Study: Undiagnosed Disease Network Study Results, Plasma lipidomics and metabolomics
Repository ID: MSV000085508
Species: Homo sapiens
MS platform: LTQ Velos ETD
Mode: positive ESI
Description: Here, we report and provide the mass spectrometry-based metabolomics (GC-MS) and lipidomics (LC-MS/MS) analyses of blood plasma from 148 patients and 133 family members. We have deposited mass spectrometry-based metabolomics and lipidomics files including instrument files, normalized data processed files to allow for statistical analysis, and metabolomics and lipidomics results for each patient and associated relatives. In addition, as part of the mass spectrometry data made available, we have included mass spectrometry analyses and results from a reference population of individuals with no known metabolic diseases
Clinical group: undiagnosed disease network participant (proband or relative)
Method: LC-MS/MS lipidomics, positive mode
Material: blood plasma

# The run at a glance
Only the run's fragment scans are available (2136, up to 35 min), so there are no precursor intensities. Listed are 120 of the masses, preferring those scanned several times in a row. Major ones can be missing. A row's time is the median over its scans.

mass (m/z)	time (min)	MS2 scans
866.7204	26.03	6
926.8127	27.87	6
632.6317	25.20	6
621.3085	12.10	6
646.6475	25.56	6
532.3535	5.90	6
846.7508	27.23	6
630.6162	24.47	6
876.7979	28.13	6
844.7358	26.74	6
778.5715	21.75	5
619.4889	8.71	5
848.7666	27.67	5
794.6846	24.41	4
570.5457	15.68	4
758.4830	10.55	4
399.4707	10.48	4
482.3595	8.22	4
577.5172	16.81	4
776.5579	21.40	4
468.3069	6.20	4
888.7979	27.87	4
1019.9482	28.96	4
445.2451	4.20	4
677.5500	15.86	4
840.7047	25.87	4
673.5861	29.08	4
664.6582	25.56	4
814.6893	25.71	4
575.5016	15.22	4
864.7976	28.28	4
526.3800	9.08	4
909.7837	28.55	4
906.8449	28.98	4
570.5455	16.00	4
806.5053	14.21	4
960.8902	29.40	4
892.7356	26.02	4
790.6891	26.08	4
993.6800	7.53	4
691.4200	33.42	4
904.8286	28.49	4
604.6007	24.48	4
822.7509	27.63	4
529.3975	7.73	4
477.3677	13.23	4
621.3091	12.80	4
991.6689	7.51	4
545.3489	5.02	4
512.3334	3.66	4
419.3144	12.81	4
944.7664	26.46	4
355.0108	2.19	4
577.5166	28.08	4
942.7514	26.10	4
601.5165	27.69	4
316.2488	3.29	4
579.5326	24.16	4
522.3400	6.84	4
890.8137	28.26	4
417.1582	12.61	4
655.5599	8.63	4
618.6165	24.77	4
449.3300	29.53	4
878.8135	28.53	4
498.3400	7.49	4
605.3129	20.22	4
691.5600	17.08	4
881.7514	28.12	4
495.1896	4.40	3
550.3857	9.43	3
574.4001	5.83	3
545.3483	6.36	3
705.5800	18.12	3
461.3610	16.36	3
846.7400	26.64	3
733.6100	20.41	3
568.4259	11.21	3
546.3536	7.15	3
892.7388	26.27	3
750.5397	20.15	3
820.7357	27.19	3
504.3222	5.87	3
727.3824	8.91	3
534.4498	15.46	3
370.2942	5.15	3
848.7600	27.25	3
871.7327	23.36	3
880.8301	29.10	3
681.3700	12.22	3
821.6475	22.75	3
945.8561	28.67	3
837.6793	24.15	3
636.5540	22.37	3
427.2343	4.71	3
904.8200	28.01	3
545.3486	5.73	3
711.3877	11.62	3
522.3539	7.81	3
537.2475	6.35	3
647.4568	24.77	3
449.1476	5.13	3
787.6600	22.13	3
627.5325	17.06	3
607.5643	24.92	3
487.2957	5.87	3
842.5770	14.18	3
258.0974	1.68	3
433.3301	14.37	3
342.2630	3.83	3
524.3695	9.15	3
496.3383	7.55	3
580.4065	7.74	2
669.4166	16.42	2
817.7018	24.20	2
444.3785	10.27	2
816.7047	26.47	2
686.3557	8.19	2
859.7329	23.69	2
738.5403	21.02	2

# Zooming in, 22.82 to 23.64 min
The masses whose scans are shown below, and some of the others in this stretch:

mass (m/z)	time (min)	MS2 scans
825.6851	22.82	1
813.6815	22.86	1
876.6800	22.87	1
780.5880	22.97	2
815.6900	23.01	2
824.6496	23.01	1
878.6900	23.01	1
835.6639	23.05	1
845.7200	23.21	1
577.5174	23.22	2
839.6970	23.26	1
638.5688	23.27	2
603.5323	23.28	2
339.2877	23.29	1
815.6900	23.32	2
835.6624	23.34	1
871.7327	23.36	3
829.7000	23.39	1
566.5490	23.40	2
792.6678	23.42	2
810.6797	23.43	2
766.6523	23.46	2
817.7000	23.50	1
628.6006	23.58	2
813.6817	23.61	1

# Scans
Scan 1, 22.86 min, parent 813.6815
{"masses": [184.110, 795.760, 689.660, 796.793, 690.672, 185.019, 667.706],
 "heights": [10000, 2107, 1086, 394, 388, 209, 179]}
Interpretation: C47H94N2O6P+; most likely C47H93N2O6P as [M+H]+. No structure assigned. Estimated probability 0.72. Likely class: Sphingolipids.
Peak assignments:
184.110 C6H19NO3P+

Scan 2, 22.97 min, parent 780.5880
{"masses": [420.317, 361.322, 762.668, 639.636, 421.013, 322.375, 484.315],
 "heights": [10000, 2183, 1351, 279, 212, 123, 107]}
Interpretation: Ion formula probably C45H83NO7P+. A better scan would help confirm this.

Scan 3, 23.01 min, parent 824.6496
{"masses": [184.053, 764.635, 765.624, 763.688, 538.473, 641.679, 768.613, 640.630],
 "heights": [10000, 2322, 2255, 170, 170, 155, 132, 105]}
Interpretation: The ion is C48H91NO7P+. A better scan would help confirm this.

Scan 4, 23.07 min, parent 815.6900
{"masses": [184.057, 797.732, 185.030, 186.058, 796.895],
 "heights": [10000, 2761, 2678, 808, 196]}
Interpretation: Ion formula probably C47H94N2O6P+. The selected precursor is its M+2 isotope peak.

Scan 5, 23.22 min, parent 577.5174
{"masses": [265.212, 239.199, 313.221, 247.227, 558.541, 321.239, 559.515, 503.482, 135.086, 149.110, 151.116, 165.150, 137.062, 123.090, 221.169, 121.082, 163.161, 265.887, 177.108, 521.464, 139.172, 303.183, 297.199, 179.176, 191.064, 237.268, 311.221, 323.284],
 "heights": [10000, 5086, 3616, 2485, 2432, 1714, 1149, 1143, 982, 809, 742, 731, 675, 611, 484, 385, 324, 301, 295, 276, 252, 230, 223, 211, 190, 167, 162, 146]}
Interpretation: The ion is C37H69O4+. A better scan would help confirm this.

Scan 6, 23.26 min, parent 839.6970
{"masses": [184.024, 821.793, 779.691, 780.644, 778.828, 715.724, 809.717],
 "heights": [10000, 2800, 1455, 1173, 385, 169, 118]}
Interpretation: Ion formula probably C49H96N2O6P+. A better scan would help confirm this.

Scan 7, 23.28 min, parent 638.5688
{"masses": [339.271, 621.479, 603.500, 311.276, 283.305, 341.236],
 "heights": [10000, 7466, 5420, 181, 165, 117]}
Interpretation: Ion formula probably C39H76NO5+. A better scan would help confirm this. Some main peaks are unassigned, so the spectrum may be mixed.

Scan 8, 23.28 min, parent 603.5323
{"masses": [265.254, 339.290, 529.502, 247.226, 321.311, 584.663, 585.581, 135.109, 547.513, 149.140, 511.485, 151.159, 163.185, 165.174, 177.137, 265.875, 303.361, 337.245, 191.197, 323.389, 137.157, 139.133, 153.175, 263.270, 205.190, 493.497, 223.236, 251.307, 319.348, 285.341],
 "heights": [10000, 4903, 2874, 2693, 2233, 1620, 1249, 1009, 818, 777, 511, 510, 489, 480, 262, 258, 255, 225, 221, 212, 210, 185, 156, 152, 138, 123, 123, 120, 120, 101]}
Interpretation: Ion formula probably C39H71O4+.

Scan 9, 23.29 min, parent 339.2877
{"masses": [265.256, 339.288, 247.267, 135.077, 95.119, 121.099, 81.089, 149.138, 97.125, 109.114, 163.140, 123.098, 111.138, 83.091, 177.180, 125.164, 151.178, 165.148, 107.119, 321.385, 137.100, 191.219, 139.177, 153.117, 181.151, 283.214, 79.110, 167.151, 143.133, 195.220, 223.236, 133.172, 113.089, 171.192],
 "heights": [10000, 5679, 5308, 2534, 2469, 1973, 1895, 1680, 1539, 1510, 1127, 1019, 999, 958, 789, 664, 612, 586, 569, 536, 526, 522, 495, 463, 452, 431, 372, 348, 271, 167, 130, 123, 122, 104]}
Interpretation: The ion is C21H39O3+. A better scan would help confirm this. Some main peaks are unassigned, so the spectrum may be mixed.

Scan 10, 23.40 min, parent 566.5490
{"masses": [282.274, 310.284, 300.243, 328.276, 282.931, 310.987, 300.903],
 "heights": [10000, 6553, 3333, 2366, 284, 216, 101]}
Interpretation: Ion formula probably C36H72NO3+. Some main peaks are unassigned, so the spectrum may be mixed.

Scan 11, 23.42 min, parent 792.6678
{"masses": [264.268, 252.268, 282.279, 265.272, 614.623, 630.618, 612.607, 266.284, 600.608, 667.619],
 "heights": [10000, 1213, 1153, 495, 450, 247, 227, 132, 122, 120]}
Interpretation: Likely the lipid HexCer 42:2;O2 (C48H91NO8, [M+H-H2O]+). Estimated probability 0.82.
Peak assignments:
252.268 C17H34N+
264.268 C18H34N+
282.279 C18H36NO+
614.623 C42H80NO+

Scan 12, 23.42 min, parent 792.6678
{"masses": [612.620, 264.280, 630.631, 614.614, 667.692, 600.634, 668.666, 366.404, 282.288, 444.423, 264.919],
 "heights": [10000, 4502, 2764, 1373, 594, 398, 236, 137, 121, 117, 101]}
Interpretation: A weak lead: HexCer 42:2;O2, C48H91NO8, [M+H-H2O]+. Estimated probability 0.60.
Peak assignments:
612.620 C43H80O+•

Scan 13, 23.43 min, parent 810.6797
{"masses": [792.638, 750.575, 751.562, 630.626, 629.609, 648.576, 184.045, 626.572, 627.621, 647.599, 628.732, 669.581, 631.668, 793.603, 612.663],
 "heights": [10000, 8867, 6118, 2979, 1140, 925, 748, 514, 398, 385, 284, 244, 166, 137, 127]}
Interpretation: Ion formula probably C48H92NO8+. A better scan would help confirm this. Some main peaks are unassigned, so the spectrum may be mixed.

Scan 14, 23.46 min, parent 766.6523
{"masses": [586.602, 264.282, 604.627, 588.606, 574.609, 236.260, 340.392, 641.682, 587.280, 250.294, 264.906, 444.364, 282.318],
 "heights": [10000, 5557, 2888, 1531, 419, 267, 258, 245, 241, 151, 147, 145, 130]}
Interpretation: C46H88NO7+; most likely C46H89NO8 as [M+H-H2O]+. No structure assigned. A better scan would help confirm this. Estimated probability 0.92.

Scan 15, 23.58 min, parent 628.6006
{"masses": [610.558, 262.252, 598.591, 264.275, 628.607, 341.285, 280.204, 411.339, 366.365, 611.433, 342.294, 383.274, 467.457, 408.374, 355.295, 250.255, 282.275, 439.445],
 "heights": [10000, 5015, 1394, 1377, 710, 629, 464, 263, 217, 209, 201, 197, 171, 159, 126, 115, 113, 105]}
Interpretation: Ion formula probably C42H78NO2+. A better scan would help confirm this. Some main peaks are unassigned, so the spectrum may be mixed.

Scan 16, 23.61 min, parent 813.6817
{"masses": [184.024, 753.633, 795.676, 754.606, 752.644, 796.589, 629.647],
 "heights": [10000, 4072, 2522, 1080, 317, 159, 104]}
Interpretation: Ion formula probably C47H94N2O6P+. A better scan would help confirm this.

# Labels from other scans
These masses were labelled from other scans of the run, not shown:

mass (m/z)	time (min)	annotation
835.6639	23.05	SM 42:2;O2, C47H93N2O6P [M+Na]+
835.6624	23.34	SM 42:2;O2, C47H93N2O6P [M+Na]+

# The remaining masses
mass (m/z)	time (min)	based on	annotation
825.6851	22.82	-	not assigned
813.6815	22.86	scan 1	probably C47H93N2O6P [M+H]+
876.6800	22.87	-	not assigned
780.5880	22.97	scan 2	tentatively C45H83NO7P+
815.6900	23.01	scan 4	perhaps an isotope peak of C47H94N2O6P+
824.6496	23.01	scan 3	probably C48H91NO7P+
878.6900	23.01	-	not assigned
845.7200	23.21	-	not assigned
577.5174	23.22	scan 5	probably C37H69O4+
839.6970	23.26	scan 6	tentatively C49H96N2O6P+
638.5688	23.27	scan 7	tentatively C39H76NO5+ (the spectrum may be mixed)
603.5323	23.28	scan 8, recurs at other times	tentatively C39H71O4+ (perhaps background, or a peak's tail)
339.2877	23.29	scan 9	probably C21H39O3+ (the spectrum may be mixed)
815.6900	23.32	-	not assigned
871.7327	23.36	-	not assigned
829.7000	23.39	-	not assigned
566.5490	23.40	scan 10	tentatively C36H72NO3+ (the spectrum may be mixed)
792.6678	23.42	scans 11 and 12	likely HexCer 42:2;O2, C48H91NO8 [M+H-H2O]+
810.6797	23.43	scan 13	tentatively C48H92NO8+ (the spectrum may be mixed)
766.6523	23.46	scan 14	probably C46H89NO8 [M+H-H2O]+
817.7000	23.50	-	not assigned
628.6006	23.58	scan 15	tentatively C42H78NO2+ (the spectrum may be mixed)
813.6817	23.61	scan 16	tentatively C47H94N2O6P+